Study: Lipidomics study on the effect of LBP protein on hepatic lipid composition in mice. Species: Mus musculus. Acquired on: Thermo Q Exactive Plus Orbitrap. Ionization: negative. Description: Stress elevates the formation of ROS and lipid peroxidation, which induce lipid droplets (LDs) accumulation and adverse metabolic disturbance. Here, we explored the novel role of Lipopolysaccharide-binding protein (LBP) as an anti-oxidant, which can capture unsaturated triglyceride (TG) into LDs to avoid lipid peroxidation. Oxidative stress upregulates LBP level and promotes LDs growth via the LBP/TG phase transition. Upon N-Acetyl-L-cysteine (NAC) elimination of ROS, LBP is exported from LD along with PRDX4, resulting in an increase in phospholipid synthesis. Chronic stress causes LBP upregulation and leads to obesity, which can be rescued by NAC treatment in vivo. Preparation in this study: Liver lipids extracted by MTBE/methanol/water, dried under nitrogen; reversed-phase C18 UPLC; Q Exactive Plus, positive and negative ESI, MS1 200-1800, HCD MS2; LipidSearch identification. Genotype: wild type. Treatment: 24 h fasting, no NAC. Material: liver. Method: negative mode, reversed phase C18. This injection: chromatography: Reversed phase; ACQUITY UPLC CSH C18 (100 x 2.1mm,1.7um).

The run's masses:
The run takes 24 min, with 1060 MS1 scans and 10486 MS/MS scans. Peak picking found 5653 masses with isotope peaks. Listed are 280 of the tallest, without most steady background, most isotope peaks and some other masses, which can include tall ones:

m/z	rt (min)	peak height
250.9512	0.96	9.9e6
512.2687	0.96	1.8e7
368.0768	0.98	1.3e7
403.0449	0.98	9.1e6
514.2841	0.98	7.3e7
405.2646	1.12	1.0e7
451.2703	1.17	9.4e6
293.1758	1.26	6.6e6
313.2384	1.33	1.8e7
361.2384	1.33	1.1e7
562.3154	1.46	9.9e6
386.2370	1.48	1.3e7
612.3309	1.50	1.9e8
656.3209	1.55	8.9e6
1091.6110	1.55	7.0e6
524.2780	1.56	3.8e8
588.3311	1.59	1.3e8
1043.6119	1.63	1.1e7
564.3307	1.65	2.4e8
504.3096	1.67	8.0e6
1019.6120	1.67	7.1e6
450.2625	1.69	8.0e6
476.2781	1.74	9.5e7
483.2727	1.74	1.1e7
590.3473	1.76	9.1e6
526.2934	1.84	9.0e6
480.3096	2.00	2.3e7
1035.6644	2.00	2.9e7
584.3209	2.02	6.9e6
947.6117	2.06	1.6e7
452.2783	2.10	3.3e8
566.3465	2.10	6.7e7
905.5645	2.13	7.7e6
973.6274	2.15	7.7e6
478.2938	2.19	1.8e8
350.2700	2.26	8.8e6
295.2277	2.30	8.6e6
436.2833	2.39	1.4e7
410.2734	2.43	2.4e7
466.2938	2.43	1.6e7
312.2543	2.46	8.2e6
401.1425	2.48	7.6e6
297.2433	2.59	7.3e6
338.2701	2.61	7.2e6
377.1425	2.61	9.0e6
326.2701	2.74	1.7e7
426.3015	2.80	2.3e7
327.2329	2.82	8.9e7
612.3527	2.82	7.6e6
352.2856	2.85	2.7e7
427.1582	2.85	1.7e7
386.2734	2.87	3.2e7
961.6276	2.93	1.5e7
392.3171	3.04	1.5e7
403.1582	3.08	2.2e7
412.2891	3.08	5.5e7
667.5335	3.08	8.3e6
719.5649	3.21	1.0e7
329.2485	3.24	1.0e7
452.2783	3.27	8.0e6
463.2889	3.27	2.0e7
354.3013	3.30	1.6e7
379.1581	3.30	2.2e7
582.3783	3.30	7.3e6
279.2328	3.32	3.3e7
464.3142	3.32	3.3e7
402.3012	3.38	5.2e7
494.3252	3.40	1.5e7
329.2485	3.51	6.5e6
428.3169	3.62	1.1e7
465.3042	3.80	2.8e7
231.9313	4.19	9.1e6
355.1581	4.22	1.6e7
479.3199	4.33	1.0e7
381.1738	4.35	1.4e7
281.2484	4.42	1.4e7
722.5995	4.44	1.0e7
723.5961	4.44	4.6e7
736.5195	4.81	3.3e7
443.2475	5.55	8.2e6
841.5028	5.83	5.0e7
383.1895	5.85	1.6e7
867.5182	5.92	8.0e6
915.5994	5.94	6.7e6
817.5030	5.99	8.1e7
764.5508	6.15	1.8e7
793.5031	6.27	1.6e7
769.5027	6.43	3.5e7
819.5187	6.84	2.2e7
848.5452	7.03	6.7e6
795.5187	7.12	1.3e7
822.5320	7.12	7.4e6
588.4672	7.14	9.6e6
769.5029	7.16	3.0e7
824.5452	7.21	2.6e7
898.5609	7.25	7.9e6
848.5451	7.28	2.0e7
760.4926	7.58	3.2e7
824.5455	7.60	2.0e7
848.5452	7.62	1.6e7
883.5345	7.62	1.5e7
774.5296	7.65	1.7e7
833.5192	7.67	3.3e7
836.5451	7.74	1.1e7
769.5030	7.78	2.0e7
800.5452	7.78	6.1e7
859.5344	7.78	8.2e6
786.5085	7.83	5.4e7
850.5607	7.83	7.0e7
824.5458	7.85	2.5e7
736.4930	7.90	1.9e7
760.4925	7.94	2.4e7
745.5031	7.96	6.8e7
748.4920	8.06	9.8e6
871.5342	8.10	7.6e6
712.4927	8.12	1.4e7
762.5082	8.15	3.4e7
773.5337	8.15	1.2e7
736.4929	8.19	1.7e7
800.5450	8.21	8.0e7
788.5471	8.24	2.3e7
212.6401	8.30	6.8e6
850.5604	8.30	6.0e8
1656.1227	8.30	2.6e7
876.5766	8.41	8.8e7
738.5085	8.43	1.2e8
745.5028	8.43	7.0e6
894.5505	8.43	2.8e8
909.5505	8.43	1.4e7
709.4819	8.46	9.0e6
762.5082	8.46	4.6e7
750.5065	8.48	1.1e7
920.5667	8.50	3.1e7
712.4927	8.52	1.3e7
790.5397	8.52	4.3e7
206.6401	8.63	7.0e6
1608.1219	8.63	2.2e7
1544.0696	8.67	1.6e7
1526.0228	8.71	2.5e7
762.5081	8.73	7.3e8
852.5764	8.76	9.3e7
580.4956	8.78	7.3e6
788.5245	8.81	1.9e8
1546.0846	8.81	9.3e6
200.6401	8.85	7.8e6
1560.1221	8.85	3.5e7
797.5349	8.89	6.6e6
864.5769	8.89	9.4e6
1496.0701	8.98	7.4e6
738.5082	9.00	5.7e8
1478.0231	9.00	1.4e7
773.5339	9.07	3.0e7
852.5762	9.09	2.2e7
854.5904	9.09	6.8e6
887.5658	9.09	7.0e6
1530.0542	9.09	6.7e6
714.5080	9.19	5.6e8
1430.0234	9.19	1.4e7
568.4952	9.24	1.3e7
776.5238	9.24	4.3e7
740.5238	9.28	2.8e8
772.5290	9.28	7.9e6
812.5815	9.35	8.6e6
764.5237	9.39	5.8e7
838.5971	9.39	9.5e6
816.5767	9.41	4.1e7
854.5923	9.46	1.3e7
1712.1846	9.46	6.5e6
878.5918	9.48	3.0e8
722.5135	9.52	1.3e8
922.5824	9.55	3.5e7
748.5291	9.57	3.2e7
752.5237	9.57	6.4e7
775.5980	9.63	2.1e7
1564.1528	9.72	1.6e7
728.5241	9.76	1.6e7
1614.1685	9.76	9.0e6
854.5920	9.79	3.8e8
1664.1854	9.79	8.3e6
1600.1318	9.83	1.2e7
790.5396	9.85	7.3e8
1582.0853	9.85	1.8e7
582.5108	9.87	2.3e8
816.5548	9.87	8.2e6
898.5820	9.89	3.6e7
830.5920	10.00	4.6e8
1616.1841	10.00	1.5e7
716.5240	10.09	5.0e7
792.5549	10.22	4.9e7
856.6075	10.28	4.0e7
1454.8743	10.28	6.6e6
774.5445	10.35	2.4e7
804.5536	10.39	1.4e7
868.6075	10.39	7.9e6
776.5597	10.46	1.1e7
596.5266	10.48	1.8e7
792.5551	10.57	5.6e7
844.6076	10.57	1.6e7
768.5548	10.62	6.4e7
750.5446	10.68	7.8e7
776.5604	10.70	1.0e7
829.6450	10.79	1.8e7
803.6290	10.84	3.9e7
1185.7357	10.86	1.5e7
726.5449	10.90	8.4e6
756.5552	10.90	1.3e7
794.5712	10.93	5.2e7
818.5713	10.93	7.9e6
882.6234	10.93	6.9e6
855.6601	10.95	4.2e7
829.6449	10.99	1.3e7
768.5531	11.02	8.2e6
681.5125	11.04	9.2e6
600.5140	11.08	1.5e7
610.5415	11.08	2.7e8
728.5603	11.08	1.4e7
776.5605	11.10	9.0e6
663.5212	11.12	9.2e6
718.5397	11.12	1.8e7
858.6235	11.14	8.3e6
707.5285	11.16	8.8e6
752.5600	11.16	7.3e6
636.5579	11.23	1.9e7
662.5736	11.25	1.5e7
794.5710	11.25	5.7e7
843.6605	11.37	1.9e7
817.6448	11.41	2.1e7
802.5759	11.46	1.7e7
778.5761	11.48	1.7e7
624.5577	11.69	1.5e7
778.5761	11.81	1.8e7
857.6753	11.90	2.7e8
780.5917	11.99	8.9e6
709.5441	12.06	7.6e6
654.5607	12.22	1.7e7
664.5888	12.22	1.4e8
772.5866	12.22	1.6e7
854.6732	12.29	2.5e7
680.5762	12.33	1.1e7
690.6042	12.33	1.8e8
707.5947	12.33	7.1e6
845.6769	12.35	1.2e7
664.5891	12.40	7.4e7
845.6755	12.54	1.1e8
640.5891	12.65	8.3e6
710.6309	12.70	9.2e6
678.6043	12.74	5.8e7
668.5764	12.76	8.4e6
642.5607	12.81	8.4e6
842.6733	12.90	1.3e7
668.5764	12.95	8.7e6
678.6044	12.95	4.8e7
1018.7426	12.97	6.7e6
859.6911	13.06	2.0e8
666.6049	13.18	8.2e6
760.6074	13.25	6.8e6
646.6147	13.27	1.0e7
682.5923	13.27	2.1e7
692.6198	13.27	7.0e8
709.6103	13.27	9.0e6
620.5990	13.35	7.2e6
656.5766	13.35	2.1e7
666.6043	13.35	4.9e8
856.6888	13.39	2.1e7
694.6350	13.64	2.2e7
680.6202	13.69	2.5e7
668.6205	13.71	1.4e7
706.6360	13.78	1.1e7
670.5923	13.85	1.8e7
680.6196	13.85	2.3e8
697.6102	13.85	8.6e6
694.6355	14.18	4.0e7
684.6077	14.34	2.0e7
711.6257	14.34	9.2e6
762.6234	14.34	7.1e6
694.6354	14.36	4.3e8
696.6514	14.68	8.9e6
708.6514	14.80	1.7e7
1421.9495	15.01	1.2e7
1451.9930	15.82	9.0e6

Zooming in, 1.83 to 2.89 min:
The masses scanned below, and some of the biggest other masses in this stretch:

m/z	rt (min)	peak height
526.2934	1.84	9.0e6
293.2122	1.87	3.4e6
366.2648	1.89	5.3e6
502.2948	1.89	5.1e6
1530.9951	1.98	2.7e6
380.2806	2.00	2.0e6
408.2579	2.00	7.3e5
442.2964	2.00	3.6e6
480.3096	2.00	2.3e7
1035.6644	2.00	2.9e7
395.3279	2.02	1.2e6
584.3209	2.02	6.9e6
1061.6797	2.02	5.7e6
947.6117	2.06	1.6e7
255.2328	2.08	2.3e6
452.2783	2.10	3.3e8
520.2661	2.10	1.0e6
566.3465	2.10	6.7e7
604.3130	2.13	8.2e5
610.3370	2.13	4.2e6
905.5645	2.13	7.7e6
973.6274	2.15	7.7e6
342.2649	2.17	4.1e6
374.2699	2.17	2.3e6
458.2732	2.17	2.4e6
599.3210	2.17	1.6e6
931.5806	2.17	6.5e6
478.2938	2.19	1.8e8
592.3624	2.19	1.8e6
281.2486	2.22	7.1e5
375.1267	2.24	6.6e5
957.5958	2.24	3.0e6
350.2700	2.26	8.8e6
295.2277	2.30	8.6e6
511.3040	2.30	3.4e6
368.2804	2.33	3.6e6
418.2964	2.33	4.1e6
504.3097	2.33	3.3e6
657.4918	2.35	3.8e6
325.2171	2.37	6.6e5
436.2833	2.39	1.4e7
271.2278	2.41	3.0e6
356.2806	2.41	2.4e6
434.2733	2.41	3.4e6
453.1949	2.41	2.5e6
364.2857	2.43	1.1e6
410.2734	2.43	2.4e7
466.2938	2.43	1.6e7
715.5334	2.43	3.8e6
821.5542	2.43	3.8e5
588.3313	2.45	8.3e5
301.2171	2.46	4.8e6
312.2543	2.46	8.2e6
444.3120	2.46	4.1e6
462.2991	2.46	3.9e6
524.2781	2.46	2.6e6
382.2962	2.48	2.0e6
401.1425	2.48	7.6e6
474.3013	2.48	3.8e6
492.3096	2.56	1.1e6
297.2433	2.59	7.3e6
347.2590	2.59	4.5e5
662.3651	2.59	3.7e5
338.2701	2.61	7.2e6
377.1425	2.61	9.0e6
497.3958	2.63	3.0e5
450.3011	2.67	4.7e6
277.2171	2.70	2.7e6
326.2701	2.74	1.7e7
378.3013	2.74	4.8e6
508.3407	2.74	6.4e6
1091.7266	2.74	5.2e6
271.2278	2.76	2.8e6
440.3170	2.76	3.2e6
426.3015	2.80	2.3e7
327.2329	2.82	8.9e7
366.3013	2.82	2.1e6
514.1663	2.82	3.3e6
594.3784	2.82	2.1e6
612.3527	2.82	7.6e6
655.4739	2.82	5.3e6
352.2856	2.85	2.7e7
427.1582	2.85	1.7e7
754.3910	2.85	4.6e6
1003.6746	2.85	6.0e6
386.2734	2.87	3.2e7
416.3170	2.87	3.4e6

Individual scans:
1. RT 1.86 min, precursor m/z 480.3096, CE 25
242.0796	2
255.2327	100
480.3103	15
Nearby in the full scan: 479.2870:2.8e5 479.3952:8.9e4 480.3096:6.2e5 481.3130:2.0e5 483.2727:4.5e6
Likely formula C23H48NO7P ([M-H]-, ion C23H47NO7P-).
Peaks: 255.2327 C16H31O2-; 480.3103 C23H47NO7P- precursor

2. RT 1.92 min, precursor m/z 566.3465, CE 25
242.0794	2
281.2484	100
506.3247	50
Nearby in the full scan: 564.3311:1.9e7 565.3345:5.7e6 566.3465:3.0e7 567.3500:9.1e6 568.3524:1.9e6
Likely formula C26H52NO7P ([M+HCOO]-, ion C27H53NO9P-). Class: Glycerophospholipids.
Peaks: 281.2484 C18H33O2-; 506.3247 C25H49NO7P- loss of C2H4O2

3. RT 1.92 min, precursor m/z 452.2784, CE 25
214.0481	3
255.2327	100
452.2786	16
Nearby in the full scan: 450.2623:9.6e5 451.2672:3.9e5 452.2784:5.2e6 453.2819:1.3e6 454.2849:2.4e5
Probably LPE 16:0, C21H44NO7P, as [M-H]-.
Peaks: 255.2327 C16H31O2- loss of C5H12NO5P; 452.2786 C21H43NO7P- precursor

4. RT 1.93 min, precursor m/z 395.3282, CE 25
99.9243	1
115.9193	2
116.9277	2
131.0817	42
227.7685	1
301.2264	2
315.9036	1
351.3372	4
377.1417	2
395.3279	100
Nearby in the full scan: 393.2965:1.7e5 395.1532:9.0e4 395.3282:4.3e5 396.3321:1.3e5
Tentatively the lipid FA 18:1 amide of ornithine (C23H44N2O3, [M-H]-).
Peaks: 131.0817 C5H11N2O2-; 351.3372 C22H43N2O- loss of CO2; 395.3279 C23H43N2O3- precursor

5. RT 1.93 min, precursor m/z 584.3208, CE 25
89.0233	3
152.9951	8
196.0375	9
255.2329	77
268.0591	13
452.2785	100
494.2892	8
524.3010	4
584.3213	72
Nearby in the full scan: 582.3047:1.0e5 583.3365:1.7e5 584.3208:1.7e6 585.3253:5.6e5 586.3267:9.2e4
Tentative composition C26H51NO11P-.
Peaks: 152.9951 C3H6O5P-; 196.0375 C5H11NO5P-; 255.2329 C16H31O2-; 268.0591 C8H15NO7P-; 452.2785 C21H43NO7P- loss of C5H8O4; 494.2892 C23H45NO8P- loss of C3H6O3; 584.3213 C26H51NO11P- precursor

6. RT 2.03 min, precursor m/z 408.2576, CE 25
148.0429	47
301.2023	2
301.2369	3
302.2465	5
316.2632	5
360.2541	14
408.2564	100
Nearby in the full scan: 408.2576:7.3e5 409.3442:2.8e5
Tentatively the lipid FA 18:3 amide of methionine (C23H39NO3S, [M-H]-).
Peaks: 148.0429 C5H10NO2S-; 360.2541 C22H34NO3- loss of CH4S; 408.2564 C23H38NO3S- precursor

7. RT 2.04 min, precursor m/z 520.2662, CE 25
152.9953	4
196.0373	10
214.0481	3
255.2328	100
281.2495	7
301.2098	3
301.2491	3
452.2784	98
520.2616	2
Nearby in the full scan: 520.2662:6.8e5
Appears at about the same time as scan 3, and together they fit one molecule, C21H44NO7P, as [M-H]- there and [M-H+HCOONa]- here. The ion is then C22H44NNaO9P-.
Peaks: 255.2328 C16H31O2-; 452.2784 C21H43NO7P- loss of CHNaO2; 520.2616 C22H44NNaO9P- precursor

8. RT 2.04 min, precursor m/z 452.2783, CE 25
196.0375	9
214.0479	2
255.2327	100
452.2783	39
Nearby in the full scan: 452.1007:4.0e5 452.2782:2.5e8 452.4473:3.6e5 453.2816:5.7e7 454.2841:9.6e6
Probably LPE 16:0, C21H44NO7P, as [M-H]-.
Peaks: 196.0375 C5H11NO5P-; 255.2327 C16H31O2- loss of C5H12NO5P; 452.2783 C21H43NO7P- precursor

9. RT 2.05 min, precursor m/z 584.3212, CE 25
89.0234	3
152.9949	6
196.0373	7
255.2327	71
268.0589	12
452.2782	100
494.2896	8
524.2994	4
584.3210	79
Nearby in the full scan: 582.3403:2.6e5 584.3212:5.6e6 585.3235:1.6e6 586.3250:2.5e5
Likely formula C26H52NO11P ([M-H]-, ion C26H51NO11P-).
Peaks: 152.9949 C3H6O5P-; 196.0373 C5H11NO5P-; 255.2327 C16H31O2-; 268.0589 C8H15NO7P-; 452.2782 C21H43NO7P- loss of C5H8O4; 494.2896 C23H45NO8P- loss of C3H6O3; 524.2994 C24H47NO9P- loss of C2H4O2; 584.3210 C26H51NO11P- precursor
Ranked candidates for C26H52NO11P [M-H]-: CCCCCCCCCCCCCCCC(=O)OCC(COP(=O)(O)OCCN)OC1OCC(O)C(O)C1O (in silico): 0.11; something else: 0.89

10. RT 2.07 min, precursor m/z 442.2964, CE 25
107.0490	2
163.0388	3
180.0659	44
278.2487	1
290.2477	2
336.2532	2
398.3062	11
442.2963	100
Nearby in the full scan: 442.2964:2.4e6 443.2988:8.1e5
Probably FA 18:2 amide of tyrosine, C27H41NO4, as [M-H]-.
Peaks: 180.0659 C9H10NO3-; 290.2477 C19H32NO- loss of C8H8O3; 398.3062 C26H40NO2- loss of CO2; 442.2963 C27H40NO4- precursor

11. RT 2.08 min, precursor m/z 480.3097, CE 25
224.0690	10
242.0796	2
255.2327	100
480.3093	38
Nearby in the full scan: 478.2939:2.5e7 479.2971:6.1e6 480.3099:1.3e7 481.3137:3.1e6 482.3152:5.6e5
Likely formula C23H48NO7P ([M-H]-, ion C23H47NO7P-). Class: Glycerophospholipids.
Peaks: 224.0690 C7H15NO5P-; 255.2327 C16H31O2-; 480.3093 C23H47NO7P- precursor

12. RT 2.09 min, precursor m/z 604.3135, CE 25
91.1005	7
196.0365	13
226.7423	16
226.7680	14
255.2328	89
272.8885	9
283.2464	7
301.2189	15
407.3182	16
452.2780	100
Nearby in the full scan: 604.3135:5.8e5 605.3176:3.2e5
No confident formula. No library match.

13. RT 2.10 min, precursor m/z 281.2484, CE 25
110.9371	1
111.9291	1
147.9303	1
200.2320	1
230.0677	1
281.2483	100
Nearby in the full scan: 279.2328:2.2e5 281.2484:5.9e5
Tentative composition C18H33O2-. Possibly formed in the source.

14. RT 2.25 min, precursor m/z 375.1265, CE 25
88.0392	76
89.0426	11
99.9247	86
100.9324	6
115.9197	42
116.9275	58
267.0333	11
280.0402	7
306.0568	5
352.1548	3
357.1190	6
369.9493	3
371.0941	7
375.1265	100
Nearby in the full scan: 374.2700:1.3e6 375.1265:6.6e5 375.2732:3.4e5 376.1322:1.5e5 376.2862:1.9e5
Tentative composition C14H22F3O8-. Another ion of the same compound would help confirm this.

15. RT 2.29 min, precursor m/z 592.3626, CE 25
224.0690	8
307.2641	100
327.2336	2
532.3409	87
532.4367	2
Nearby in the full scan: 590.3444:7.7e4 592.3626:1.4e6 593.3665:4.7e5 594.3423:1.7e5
Lipid: LPC 20:2 (C28H54NO7P, [M+HCOO]-).
Peaks: 224.0690 C7H15NO5P-; 307.2641 C20H35O2-; 532.3409 C27H51NO7P- loss of C2H4O2

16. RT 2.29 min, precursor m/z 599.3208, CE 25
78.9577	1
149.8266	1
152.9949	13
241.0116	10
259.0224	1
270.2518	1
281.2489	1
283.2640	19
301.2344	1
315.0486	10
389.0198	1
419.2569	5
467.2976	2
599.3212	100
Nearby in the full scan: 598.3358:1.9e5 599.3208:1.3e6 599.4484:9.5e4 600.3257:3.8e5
Fragments are those of a lysophosphatidylinositol. Mass fits LPI 18:0, C27H53O12P, as [M-H]-.
Peaks: 152.9949 C3H6O5P-; 241.0116 C6H10O8P-; 281.2489 C18H33O2-; 283.2640 C18H35O2-; 315.0486 C9H16O10P-; 419.2569 C21H40O6P- loss of C6H12O6; 599.3212 C27H52O12P- precursor

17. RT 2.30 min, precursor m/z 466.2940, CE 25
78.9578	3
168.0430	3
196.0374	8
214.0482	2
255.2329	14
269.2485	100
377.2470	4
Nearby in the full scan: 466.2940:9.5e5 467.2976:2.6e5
Lipid: LPE 17:0 (C22H46NO7P, [M-H]-). Branching and the place of the chain on the backbone are not determined.
Peaks: 196.0374 C5H11NO5P-; 255.2329 C16H31O2-; 269.2485 C17H33O2- loss of C5H12NO5P

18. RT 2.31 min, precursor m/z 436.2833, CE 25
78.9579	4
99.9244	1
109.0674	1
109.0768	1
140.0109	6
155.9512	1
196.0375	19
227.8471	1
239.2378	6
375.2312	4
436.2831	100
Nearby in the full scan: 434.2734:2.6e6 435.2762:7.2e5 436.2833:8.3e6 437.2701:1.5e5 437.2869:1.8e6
Ion formula C21H43NO6P-; adduct and structure open.
Peaks: 140.0109 C2H7NO4P-; 196.0375 C5H11NO5P-; 239.2378 C16H31O- loss of C5H12NO5P; 375.2312 C19H36O5P- loss of C2H7NO; 436.2831 C21H43NO6P- precursor

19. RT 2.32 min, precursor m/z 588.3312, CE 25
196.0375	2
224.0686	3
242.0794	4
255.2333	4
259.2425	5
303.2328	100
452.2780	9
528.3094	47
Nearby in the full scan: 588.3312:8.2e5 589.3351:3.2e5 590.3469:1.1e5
lysophosphatidylcholine; LPC 20:4; C28H50NO7P; [M+HCOO]-.
Peaks: 259.2425 C19H31-; 303.2328 C20H31O2-; 452.2780 C21H43NO7P- loss of C8H8O2; 528.3094 C27H47NO7P- loss of C2H4O2

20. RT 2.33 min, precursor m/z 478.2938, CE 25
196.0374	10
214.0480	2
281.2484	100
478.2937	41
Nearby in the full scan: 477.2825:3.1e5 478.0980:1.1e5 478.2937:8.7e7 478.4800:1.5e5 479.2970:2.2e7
Ion formula C23H45NO7P-; adduct and structure open. Class: Glycerophospholipids. Possibly formed in the source.
Peaks: 196.0374 C5H11NO5P-; 281.2484 C18H33O2- loss of C5H12NO5P; 478.2937 C23H45NO7P- precursor

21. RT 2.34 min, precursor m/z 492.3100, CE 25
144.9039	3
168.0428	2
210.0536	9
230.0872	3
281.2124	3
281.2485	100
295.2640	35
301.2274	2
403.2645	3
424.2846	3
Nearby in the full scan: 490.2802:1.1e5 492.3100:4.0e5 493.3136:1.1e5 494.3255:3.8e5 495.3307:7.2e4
Likely formula C24H48NO7P ([M-H]-, ion C24H47NO7P-).
Peaks: 210.0536 C6H13NO5P-; 281.2485 C18H33O2-; 295.2640 C19H35O2- loss of C5H12NO5P

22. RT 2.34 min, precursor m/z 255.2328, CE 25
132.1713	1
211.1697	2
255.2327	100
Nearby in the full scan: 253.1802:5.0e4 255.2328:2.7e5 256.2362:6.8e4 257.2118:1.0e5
This mass peaks at the same time as that of scan 3, whose fragments include this mass, so it may be a piece formed before the scan. Going by this scan only: Tentative composition C16H31O2-. A better scan would help confirm this.
Peaks: 211.1697 C13H23O2- loss of C3H8; 255.2327 C16H31O2- precursor
Ranked candidates for C16H32O2 [M-H]-: Palmitic acid, CCCCCCCCCCCCCCCC(=O)O: 0.25; something else: 0.75

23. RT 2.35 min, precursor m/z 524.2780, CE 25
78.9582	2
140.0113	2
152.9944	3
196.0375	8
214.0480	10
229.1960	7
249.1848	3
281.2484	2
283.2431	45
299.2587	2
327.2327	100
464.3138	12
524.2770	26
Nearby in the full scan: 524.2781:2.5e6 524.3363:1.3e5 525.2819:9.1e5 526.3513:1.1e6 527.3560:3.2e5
Level 3: LPE 22:6 | C27H44NO7P | [M-H]-.
Peaks: 196.0375 C5H11NO5P-; 214.0480 C5H13NO6P-; 229.1960 C17H25-; 283.2431 C21H31-; 327.2327 C22H31O2- loss of C5H12NO5P; 524.2770 C27H43NO7P- precursor

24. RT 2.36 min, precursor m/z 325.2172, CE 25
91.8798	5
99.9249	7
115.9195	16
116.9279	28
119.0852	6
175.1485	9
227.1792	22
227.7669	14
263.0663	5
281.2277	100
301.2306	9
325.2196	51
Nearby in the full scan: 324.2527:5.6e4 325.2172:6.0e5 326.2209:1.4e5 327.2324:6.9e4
Neutral losses: CO2 to 281.2277. Tentative formulas, best first: C22H29O2-, score 0.42. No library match.

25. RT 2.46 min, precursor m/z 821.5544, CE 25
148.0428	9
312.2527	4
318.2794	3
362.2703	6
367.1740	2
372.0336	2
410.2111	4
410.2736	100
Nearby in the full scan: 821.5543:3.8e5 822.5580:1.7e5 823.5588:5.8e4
Tentative composition C46H81N2O6S2-. Class: Carboxylic acids and derivatives. Another ion of the same compound would help confirm this.
Peaks: 148.0428 C5H10NO2S-; 362.2703 C22H36NO3-; 410.2736 C23H40NO3S-

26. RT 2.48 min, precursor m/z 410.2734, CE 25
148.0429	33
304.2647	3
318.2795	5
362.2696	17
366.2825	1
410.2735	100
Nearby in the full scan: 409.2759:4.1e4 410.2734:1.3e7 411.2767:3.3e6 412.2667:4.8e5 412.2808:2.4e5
Probably FA 18:2 amide of methionine, C23H41NO3S, as [M-H]-.
Peaks: 148.0429 C5H10NO2S-; 304.2647 C20H34NO- loss of C3H6O2S; 318.2795 C21H36NO- loss of C2H4O2S; 362.2696 C22H36NO3- loss of CH4S; 410.2735 C23H40NO3S- precursor

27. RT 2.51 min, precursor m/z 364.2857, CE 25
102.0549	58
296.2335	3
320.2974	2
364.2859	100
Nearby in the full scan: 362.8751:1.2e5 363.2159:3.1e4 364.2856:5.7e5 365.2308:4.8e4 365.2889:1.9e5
Tentative composition C22H38NO3-. Another ion of the same compound would help confirm this.

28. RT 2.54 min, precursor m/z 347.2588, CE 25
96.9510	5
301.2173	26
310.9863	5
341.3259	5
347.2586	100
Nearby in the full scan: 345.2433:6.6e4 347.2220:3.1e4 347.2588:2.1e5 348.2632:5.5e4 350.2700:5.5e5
Tentative composition C22H35O3-.
Peaks: 301.2173 C20H29O2- loss of C2H6O; 347.2586 C22H35O3- precursor

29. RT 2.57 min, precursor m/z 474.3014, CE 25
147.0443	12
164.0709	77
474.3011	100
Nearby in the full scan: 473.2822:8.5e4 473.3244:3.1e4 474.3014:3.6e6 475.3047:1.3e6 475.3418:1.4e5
Probably FA 22:6 amide of phenylalanine, C31H41NO3, as [M-H]-.
Peaks: 147.0443 C9H7O2-; 164.0709 C9H10NO2-; 474.3011 C31H40NO3- precursor

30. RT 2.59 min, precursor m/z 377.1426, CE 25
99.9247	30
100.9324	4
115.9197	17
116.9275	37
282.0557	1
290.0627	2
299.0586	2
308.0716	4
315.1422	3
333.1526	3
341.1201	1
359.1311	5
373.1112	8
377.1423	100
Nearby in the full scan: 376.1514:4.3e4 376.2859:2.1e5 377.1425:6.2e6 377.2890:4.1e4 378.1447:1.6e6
Reads as iron adduct ion (FeC16H32NO3Cl-).

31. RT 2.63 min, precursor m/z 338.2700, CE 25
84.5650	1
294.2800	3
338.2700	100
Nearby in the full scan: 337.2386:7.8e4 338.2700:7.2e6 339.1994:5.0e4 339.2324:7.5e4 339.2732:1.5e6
Ion formula C20H36NO3-; adduct and structure open. A better scan would help confirm this.
Peaks: 294.2800 C19H36NO- loss of CO2; 338.2700 C20H36NO3- precursor

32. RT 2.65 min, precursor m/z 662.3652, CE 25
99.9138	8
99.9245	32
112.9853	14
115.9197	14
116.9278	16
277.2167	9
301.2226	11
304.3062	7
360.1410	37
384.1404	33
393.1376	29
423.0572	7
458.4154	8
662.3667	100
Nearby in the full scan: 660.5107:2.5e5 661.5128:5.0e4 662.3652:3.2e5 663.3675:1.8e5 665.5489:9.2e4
Tentative composition C30H58NNaO11P-. Another ion of the same compound would help confirm this.

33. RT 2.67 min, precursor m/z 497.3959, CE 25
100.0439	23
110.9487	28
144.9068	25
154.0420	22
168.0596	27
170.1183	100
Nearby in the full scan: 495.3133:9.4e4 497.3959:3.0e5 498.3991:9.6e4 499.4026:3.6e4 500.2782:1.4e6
Tentative formulas, best first: C28H53N2O5-, score 0.26. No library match.

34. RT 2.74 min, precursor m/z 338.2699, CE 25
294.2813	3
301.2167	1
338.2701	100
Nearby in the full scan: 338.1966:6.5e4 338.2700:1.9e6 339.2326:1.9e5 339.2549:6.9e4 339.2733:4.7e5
Likely formula C20H37NO3 ([M-H]-, ion C20H36NO3-).

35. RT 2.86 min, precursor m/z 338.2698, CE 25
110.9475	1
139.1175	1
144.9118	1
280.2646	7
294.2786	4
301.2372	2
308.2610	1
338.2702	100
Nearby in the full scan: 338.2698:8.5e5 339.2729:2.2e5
Tentative composition C20H36NO3-.

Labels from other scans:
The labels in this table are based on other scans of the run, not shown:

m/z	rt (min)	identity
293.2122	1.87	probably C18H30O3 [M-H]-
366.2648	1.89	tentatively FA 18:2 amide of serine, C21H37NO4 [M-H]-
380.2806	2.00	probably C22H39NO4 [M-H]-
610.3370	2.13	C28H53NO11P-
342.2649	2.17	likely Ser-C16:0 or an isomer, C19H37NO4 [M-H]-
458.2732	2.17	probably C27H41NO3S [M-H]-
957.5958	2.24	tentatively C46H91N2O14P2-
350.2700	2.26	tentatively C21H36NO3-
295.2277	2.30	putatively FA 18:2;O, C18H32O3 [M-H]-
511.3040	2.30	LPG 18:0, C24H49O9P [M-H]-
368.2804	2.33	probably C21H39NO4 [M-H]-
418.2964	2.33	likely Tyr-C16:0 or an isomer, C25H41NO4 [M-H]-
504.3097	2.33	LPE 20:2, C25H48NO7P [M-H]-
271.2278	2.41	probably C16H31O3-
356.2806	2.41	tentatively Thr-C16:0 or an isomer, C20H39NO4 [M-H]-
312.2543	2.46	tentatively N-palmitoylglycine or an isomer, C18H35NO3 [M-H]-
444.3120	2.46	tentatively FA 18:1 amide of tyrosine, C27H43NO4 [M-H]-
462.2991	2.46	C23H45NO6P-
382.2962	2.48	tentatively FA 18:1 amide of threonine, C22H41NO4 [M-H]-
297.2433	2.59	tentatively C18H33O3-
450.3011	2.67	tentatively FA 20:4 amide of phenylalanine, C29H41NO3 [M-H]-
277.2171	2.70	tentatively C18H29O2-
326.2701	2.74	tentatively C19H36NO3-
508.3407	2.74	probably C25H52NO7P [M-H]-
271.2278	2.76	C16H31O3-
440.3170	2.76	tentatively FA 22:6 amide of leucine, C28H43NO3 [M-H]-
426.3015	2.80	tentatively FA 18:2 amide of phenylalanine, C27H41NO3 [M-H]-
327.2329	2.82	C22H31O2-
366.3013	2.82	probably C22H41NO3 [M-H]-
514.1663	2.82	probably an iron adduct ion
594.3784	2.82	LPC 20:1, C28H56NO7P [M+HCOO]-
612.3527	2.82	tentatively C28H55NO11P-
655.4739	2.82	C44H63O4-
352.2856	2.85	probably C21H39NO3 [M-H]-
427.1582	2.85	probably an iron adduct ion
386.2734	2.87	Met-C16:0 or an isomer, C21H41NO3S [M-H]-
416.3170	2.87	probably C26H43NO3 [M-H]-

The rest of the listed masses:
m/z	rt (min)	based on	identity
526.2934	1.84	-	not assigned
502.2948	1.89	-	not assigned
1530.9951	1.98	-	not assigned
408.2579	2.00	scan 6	tentatively FA 18:3 amide of methionine, C23H39NO3S [M-H]-
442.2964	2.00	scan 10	likely FA 18:2 amide of tyrosine, C27H41NO4 [M-H]-
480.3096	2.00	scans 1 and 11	probably C23H48NO7P [M-H]-
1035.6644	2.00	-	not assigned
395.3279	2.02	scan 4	tentatively FA 18:1 amide of ornithine, C23H44N2O3 [M-H]-
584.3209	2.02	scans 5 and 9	probably C26H52NO11P [M-H]-
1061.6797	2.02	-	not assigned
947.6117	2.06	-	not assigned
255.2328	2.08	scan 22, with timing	C16H31O2-, probably an in-source fragment of the molecule that gives 452.2783 (likely LPE 16:0)
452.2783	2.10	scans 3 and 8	likely LPE 16:0, C21H44NO7P [M-H]-
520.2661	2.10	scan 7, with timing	probably [M-H+HCOONa]- of the molecule that gives 452.2783 (likely LPE 16:0)
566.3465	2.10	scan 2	probably C26H52NO7P [M+HCOO]-
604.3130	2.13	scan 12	not assigned
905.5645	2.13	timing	probably [2M-H]- of the molecule that gives 452.2783 (likely LPE 16:0)
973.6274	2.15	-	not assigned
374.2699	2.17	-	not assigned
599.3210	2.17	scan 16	LPI 18:0, C27H53O12P [M-H]-
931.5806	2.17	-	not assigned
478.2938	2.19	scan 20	C23H45NO7P-
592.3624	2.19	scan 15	LPC 20:2, C28H54NO7P [M+HCOO]-
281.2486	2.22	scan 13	tentatively C18H33O2-
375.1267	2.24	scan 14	tentatively C14H22F3O8-
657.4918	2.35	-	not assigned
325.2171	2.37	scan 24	not assigned
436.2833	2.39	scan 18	C21H43NO6P-
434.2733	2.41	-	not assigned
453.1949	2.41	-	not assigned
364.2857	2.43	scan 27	tentatively C22H38NO3-
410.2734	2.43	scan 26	likely FA 18:2 amide of methionine, C23H41NO3S [M-H]-
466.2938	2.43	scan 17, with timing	LPE 17:0, C22H46NO7P [M-H]-, though it may just be [M+Na-2H]- of the molecule that gives 444.3120 (tentatively FA 18:1 amide of tyrosine)
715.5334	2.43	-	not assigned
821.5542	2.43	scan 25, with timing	probably [2M-H]- of the molecule that gives 410.2734 (likely FA 18:2 amide of methionine)
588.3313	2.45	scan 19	LPC 20:4, C28H50NO7P [M+HCOO]-
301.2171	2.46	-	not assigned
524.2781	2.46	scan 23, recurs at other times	LPE 22:6, C27H44NO7P [M-H]- (perhaps background, or a peak's tail)
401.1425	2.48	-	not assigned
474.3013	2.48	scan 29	likely FA 22:6 amide of phenylalanine, C31H41NO3 [M-H]-
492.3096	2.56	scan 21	probably C24H48NO7P [M-H]-
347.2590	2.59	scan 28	tentatively C22H35O3-
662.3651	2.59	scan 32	tentatively C30H58NNaO11P-
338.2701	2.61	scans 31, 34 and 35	probably C20H37NO3 [M-H]-
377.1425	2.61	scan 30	probably an iron adduct ion
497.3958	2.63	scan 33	not assigned
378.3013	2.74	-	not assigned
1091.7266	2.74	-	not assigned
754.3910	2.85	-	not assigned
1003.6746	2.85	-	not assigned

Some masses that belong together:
- At 2.10 min, 4 masses probably come from one molecule, likely LPE 16:0 (C21H44NO7P): 452.2783 [M-H]-, 520.2661 [M-H+HCOONa]-, 905.5645 [2M-H]- and 255.2328 fragment.
- At 2.43 min, 2 masses probably come from one molecule, likely FA 18:2 amide of methionine (C23H41NO3S): 410.2734 [M-H]- and 821.5542 [2M-H]-.